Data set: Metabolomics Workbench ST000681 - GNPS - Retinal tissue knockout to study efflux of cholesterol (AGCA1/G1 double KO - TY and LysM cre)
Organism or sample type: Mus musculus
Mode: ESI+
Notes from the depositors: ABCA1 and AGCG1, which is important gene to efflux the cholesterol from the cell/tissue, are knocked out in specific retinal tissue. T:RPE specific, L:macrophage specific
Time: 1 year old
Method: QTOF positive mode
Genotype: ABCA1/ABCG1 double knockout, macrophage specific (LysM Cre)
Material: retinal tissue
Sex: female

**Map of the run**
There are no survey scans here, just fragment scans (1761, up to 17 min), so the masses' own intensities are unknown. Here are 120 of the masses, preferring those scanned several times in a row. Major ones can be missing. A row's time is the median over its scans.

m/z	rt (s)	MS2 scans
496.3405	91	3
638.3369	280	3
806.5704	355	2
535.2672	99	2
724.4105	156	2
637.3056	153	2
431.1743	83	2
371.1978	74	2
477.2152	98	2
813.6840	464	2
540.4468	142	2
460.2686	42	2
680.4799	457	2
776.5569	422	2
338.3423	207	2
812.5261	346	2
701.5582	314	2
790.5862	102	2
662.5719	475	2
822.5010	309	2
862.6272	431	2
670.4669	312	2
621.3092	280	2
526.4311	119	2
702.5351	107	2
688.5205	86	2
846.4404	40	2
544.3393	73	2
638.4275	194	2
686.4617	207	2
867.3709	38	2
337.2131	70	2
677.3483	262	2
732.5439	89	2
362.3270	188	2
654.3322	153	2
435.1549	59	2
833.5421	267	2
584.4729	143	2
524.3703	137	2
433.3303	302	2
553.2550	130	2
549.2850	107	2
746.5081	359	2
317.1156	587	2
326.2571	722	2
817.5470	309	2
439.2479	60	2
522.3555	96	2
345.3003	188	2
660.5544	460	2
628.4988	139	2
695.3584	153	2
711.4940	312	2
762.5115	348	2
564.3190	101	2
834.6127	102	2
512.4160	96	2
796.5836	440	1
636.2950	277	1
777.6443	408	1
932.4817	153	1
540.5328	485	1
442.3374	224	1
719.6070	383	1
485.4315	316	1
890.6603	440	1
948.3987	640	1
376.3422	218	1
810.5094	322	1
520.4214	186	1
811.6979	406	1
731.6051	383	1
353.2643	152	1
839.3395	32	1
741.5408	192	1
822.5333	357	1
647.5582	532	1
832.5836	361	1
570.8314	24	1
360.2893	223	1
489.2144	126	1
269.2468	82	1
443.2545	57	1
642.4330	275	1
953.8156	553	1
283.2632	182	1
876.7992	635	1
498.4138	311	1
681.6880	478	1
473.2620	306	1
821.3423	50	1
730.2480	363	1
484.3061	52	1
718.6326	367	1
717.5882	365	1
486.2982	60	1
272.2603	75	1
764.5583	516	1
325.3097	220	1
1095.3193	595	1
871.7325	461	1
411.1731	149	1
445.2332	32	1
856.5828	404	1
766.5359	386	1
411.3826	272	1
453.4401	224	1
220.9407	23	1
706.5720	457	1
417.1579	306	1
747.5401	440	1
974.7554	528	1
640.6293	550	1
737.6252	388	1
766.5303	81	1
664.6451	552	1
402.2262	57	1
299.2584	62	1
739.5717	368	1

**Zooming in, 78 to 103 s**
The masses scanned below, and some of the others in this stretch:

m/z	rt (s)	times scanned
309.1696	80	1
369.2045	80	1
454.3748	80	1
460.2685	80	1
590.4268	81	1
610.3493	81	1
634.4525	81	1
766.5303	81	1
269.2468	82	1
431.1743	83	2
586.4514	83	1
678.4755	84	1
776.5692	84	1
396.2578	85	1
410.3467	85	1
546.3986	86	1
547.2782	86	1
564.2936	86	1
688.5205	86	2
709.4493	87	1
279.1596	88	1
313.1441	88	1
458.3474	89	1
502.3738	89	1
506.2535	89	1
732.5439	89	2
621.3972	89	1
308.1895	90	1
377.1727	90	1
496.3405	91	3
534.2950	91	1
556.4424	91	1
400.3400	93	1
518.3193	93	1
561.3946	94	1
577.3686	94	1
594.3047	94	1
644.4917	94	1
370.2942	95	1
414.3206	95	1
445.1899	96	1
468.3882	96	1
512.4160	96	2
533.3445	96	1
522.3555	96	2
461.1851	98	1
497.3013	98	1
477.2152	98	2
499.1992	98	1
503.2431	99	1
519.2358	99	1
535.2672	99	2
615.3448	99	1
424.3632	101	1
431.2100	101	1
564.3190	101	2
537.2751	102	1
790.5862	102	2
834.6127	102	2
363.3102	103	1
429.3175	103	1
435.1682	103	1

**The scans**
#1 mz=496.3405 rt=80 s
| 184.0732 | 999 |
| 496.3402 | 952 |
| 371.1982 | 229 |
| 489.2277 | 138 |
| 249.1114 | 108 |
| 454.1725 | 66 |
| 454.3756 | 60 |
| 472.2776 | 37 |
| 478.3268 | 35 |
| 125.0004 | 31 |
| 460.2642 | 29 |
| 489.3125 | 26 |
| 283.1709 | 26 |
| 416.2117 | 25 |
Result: The ion is C24H51NO7P+. Class: Glycerophospholipids.
Annotated peaks:
184.0732: C5H15NO4P+
249.1114: C14H17O4+
496.3402: precursor

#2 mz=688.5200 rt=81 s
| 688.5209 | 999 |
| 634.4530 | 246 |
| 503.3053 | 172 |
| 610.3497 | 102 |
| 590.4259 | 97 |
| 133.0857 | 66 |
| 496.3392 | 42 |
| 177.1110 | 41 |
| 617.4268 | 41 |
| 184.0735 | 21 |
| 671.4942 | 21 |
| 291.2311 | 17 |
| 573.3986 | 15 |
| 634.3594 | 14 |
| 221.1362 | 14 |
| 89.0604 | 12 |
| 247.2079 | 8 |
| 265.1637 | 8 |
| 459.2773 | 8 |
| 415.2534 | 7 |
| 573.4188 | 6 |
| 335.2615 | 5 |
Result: Ion formula probably C34H74NO12+.

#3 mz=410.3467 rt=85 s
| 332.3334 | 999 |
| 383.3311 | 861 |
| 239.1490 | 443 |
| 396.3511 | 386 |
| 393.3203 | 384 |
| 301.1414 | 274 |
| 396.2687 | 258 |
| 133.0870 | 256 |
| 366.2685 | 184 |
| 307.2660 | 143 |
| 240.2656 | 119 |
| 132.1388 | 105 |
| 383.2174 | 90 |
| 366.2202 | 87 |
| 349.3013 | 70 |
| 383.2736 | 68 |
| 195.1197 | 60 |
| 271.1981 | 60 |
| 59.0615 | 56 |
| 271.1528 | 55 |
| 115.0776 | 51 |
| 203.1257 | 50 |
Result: Ion C21H48NO6+, likely [M+NH4]+ of C21H44O6; structure open. Some main peaks are unassigned, so the spectrum may be mixed.

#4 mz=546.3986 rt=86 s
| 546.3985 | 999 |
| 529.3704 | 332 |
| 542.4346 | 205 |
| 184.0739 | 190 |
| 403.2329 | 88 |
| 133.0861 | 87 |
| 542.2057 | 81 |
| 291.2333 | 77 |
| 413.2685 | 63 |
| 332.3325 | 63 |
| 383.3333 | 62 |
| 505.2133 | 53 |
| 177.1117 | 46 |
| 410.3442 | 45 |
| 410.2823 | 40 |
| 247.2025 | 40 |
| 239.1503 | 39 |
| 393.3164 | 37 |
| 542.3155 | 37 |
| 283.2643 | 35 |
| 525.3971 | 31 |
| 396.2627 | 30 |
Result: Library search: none. Formula: undetermined.

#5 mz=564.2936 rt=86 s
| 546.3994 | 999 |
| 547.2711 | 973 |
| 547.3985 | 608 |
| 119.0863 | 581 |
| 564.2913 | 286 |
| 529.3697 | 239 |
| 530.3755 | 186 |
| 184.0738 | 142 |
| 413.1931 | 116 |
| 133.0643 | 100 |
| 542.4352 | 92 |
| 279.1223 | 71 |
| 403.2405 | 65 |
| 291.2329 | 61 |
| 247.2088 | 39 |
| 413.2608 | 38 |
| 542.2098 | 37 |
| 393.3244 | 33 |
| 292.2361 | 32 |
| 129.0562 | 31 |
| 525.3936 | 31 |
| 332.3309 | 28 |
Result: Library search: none. Formula: undetermined. Mass differences fit NH3 to 547.2711. Low-mass fragments fit 119.0863 C9H11+.

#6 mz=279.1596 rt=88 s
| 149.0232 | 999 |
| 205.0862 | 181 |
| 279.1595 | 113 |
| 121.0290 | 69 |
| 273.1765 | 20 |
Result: Tentatively Dibutyl phthalate, CCCCOC(=O)c1ccccc1C(=O)OCCCC or a related isomer (C16H22O4, [M+H]+). Class: Benzene and substituted derivatives.
Annotated peaks:
121.0290: C7H5O2+
149.0232: C8H5O3+
205.0862: C12H13O3+
279.1595: precursor
Structure candidates for C16H22O4 [M+H]+, most likely first:
Dibutyl phthalate, CCCCOC(=O)c1ccccc1C(=O)OCCCC 0.41
Butyl isobutyl phthalate, CCCCOC(=O)c1ccccc1C(=O)OCC(C)C 0.07
Octyl hydrogen phthalate, CCCCCCCCOC(=O)c1ccccc1C(=O)O 0.06
something else 0.46

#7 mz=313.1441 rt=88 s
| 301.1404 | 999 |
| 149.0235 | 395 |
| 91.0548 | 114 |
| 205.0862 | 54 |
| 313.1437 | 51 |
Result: The ion is C19H21O4+. This scan alone may not settle the call.

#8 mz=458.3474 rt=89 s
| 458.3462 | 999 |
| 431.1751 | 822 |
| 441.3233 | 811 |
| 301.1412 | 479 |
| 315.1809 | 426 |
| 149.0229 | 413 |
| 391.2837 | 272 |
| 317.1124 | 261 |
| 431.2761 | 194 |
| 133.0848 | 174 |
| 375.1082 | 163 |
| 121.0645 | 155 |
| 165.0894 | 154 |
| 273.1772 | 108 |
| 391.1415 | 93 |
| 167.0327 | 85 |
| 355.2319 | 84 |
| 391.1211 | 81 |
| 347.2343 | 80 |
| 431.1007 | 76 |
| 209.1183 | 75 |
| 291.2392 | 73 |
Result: The ion is C25H48NO6+. This scan alone may not settle the call.

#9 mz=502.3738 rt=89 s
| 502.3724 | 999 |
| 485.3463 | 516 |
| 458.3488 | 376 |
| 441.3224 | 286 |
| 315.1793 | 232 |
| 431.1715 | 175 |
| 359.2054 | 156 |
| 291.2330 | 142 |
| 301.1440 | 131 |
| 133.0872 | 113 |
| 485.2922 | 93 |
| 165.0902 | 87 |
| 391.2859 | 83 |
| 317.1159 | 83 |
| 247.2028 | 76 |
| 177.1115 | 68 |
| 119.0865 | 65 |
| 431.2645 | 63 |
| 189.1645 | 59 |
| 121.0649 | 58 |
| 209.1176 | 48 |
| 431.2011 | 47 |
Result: Ion formula probably C27H52NO7+.
Annotated peaks:
119.0865: C9H11+
121.0649: C8H9O+
189.1645: C14H21+
209.1176: C12H17O3+
315.1793: C16H27O6+
359.2054: C18H31O7+
391.2859: C24H39O4+
441.3224: C25H45O6+
458.3488: C25H48NO6+
485.3463: C27H49O7+
502.3724: precursor

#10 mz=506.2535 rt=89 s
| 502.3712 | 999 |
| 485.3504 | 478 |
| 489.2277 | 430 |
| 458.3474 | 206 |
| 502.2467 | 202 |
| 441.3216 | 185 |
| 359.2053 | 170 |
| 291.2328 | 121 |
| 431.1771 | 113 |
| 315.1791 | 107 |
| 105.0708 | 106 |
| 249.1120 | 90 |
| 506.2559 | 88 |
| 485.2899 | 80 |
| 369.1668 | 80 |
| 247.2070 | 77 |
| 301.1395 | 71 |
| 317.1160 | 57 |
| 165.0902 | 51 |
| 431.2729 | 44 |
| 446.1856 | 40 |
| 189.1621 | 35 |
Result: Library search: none. Formula: undetermined. Mass differences fit NH3 to 489.2277. Low-mass fragments fit 105.0708 C8H9+.

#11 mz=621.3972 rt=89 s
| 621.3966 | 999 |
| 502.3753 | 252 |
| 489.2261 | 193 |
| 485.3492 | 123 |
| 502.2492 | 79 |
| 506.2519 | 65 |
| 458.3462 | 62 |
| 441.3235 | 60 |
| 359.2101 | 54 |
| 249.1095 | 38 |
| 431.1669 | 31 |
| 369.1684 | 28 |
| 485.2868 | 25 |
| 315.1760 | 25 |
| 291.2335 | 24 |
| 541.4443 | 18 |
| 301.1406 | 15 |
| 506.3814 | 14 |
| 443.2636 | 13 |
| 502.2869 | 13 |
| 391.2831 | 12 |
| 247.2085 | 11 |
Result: Ion formula probably C30H62KO10+. This ion alone may not settle the call.

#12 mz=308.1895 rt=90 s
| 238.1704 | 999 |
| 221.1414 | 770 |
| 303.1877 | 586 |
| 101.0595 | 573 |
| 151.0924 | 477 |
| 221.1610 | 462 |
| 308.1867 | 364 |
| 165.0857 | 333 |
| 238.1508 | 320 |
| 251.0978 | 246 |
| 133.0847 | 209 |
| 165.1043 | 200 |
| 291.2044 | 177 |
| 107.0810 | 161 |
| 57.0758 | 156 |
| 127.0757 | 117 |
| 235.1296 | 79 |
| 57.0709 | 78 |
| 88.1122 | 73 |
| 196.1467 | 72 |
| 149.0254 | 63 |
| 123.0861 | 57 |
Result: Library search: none. Formula: undetermined. Low-mass fragments fit 107.0810 C3H11N2O2+, 88.1122 C5H14N+, 57.0709 C4H9+.

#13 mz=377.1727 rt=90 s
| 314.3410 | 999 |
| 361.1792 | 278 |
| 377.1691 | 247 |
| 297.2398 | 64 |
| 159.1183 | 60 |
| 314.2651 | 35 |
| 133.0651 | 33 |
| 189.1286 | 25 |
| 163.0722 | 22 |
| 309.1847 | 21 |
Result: Ion formula probably C22H26NaO4+. This ion alone may not settle the call. Some main peaks are unassigned, so the spectrum may be mixed.

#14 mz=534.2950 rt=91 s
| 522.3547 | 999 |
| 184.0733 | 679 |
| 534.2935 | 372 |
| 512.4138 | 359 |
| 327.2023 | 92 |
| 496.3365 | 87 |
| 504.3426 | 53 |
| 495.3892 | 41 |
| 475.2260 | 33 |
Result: Ion formula probably C24H50KNO7P+. Some main peaks are unassigned, so the spectrum may be mixed.

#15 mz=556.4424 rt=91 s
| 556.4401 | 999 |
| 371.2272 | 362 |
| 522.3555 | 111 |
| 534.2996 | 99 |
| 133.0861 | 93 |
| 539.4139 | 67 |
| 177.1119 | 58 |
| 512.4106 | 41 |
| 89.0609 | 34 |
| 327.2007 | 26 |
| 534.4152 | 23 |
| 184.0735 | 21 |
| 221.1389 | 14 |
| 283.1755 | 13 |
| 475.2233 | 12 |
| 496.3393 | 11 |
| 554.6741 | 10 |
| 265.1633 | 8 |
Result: Tentatively Octaethylene glycol monododecyl ether, CCCCCCCCCCCCOCCOCCOCCOCCOCCOCCOCCOCCO or a related isomer (C28H58O9, [M+NH4]+). Class: Organooxygen compounds.
Annotated peaks:
89.0609: C4H9O2+
133.0861: C6H13O3+
177.1119: C8H17O4+
327.2007: C14H31O8+
371.2272: C16H35O9+
539.4139: C28H59O9+
556.4401: precursor

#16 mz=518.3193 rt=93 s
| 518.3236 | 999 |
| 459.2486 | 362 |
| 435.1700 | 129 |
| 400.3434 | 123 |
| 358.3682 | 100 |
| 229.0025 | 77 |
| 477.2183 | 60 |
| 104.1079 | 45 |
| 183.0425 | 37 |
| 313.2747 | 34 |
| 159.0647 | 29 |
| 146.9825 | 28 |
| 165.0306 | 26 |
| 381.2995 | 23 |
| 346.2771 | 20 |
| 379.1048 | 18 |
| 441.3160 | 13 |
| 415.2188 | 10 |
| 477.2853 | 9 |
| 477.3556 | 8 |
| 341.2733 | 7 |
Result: Tentatively the lipid LPC 16:0 (C24H50NO7P, [M+Na]+).
Annotated peaks:
104.1079: C5H14NO+
146.9825: C2H5NaO4P+
159.0647: C7H11O4+
313.2747: C19H37O3+
358.3682: C22H48NO2+
400.3434: C23H46NO4+
459.2486: C21H41NaO7P+
518.3236: precursor

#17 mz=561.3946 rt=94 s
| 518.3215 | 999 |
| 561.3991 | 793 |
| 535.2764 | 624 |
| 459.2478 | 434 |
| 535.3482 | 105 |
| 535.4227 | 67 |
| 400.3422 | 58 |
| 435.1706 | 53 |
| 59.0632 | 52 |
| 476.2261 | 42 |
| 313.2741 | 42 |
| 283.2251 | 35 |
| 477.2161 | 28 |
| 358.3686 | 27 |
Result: Comes out with scan 15, and the two masses fit one molecule, C28H58O9, as [M+NH4]+ there and [M+Na]+ here. That would make the ion C28H58NaO9+.

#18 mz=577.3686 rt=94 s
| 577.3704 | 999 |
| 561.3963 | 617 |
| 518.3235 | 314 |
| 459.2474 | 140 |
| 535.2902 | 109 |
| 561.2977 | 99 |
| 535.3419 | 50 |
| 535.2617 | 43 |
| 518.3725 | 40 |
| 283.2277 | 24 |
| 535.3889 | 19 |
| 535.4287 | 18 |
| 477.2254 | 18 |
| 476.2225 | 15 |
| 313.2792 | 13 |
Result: Comes out with scan 15, and the two masses fit one molecule, C28H58O9, as [M+NH4]+ there and [M+K]+ here. That would make the ion C28H58KO9+.

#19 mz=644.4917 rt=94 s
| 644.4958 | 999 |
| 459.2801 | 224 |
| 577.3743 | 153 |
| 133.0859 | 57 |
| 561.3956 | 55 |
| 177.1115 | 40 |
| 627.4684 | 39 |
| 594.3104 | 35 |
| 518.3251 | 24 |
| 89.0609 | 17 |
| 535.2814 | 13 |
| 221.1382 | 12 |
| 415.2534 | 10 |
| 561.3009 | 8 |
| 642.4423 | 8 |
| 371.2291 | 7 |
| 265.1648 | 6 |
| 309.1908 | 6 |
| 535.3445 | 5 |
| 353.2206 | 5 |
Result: Ion C32H70NO11+, likely [M+NH4]+ of C32H66O11; structure open. Class: Organooxygen compounds.
Annotated peaks:
89.0609: C4H9O2+
133.0859: C6H13O3+
177.1115: C8H17O4+
221.1382: C10H21O5+
415.2534: C18H39O10+
459.2801: C20H43O11+
627.4684: C32H67O11+
644.4958: precursor
Structure candidates for C32H66O11 [M+NH4]+, most likely first:
CCCCCCCCCCCCOCCOCCOCCOCCOCCOCCOCCOCCOCCOCCO 0.24
CCCCCCCCCCC(C)OCCOCCOCCOCCOCCOCCOCCOCCOCCOCCO (in silico) 0.04
CC(C)CC(C)CC(CC(C)C)OCCOCCOCCOCCOCCOCCOCCOCCOCCOCCO 0.03
something else 0.69

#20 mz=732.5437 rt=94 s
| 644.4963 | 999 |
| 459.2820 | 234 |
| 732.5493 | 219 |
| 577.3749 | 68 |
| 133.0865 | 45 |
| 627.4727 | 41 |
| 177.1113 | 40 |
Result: Ion formula probably C36H78NO13+.

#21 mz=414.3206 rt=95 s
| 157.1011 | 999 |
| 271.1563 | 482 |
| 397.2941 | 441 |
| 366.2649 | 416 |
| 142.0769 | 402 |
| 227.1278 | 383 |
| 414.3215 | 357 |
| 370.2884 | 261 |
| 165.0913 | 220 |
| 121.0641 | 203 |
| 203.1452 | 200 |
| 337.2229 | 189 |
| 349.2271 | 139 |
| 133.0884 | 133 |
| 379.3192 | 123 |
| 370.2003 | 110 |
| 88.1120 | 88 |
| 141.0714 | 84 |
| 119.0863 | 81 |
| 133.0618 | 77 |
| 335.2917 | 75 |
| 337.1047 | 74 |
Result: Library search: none. Tentative formulas, best first: C23H44NO5+ 0.79. If C23H44NO5+: fragments: 397.2941 C23H41O5+, 366.2649 C21H36NO4+, 271.1563 C14H23O5+, 227.1278 C12H19O4+, 165.0913 C10H13O2+, 157.1011 C12H13+, 121.0641 C8H9O+, 119.0863 C9H11+. Mass differences fit NH3 to 397.2941.

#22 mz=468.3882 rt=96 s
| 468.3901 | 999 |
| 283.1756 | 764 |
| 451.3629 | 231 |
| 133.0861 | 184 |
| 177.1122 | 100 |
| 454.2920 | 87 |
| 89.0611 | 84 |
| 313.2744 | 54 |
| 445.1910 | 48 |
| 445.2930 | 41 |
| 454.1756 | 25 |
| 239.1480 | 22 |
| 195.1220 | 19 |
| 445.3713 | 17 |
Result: Ion C24H54NO7+, likely [M+NH4]+ of C24H50O7; structure open. Class: Organooxygen compounds.
Annotated peaks:
283.1756: C12H27O7+
451.3629: C24H51O7+
468.3901: precursor
Structure candidates for C24H50O7 [M+NH4]+, most likely first:
Hexaethylene glycol monododecyl ether, CCCCCCCCCCCCOCCOCCOCCOCCOCCOCCO 0.45
CCCCCCCCCCC(C)OCCOCCOCCOCCOCCOCCO (in silico) 0.04
CCCCCCCC(CCCC)OCCOCCOCCOCCOCCOCCO 0.03
something else 0.48

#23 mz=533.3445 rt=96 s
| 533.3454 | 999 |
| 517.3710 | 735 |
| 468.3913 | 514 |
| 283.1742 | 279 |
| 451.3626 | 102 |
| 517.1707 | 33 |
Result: Ion formula probably C26H54KO8+. This ion alone may not settle the call.

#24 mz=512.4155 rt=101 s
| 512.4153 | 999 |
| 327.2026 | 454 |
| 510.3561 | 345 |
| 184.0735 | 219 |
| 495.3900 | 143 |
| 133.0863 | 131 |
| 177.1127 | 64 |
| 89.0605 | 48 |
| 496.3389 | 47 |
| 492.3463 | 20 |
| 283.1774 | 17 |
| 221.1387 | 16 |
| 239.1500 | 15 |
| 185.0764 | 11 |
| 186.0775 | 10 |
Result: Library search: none. Formula: undetermined. Mass differences fit NH3 to 495.3900. Low-mass fragments fit 89.0605 C4H9O2+.

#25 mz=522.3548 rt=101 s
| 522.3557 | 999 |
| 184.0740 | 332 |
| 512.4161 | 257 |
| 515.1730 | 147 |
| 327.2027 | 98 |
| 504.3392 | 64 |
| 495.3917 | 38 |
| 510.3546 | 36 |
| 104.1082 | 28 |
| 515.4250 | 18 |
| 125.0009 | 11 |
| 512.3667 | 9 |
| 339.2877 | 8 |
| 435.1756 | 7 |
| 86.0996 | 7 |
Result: Level 3: LPC 18:1 | C26H52NO7P | [M+H]+.
Annotated peaks:
104.1082: C5H14NO+
184.0740: C5H15NO4P+
522.3557: precursor

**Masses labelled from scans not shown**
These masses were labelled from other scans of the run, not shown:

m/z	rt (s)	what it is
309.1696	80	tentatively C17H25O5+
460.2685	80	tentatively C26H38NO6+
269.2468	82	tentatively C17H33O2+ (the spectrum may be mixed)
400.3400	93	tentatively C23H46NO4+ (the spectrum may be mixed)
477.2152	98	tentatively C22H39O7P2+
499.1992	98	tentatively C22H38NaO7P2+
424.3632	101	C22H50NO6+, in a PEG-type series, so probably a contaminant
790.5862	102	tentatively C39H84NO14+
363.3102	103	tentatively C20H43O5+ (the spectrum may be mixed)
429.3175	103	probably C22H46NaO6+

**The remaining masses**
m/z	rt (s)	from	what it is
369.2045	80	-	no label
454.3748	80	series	likely a PEG-type polymer or detergent, in a series with steps of C2H4O
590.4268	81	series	likely a PEG-type polymer or detergent, in a series with steps of C2H4O
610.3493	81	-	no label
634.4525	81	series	likely a PEG-type polymer or detergent, in a series with steps of C2H4O
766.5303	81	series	likely a PEG-type polymer or detergent, in a series with steps of C2H4O
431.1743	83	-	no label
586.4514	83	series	likely a PEG-type polymer or detergent, in a series with steps of C2H4O
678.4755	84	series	likely a PEG-type polymer or detergent, in a series with steps of C2H4O
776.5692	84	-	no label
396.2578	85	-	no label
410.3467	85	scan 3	probably C21H44O6 [M+NH4]+ (the spectrum may be mixed), in a PEG-type series, so probably a contaminant
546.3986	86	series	likely a PEG-type polymer or detergent, in a series with steps of C2H4O
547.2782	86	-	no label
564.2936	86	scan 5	no label
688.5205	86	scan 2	tentatively C34H74NO12+
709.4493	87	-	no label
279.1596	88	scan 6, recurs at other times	tentatively Dibutyl phthalate or an isomer, C16H22O4 [M+H]+, usually a lab contaminant (perhaps background, or a peak's tail)
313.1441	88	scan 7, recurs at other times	probably C19H21O4+ (perhaps background, or a peak's tail)
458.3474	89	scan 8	probably C25H48NO6+, in a PEG-type series, so probably a contaminant
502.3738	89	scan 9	tentatively C27H52NO7+, in a PEG-type series, so probably a contaminant
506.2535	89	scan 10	no label
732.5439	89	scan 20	tentatively C36H78NO13+
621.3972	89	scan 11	tentatively C30H62KO10+
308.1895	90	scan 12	no label
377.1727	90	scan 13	tentatively C22H26NaO4+ (the spectrum may be mixed)
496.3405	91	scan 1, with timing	probably [M+H]+ of the molecule that gives 518.3193 (tentatively LPC 16:0)
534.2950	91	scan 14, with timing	probably [M+K]+ of the molecule that gives 518.3193 (tentatively LPC 16:0)
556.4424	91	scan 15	tentatively Octaethylene glycol monododecyl ether or an isomer, C28H58O9 [M+NH4]+, usually a lab contaminant
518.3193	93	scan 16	tentatively LPC 16:0, C24H50NO7P [M+Na]+
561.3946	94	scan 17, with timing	probably [M+Na]+ of the molecule that gives 556.4424 (tentatively Octaethylene glycol monododecyl ether or an isomer), usually a lab contaminant
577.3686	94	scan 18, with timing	probably [M+K]+ of the molecule that gives 556.4424 (tentatively Octaethylene glycol monododecyl ether or an isomer), usually a lab contaminant
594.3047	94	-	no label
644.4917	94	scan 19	probably C32H66O11 [M+NH4]+
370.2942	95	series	likely a PEG-type polymer or detergent, in a series with steps of C2H4O
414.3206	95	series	likely a PEG-type polymer or detergent, in a series with steps of C2H4O
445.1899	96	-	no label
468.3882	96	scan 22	probably C24H50O7 [M+NH4]+, in a PEG-type series, so probably a contaminant
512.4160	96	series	likely a PEG-type polymer or detergent, in a series with steps of C2H4O
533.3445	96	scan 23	tentatively C26H54KO8+
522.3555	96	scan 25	LPC 18:1, C26H52NO7P [M+H]+
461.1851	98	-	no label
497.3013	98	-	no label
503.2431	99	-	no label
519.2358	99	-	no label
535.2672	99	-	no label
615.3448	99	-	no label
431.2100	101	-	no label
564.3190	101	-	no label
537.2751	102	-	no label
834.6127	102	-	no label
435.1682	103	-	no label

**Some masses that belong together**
- At 91 s, 3 masses probably come from one molecule, tentatively Octaethylene glycol monododecyl ether or an isomer (C28H58O9), usually a lab contaminant: 556.4424 [M+NH4]+, 561.3946 [M+Na]+ and 577.3686 [M+K]+.
- At 93 s, 3 masses probably come from one molecule, tentatively LPC 16:0 (C24H50NO7P): 518.3193 [M+Na]+, 496.3405 [M+H]+ and 534.2950 [M+K]+.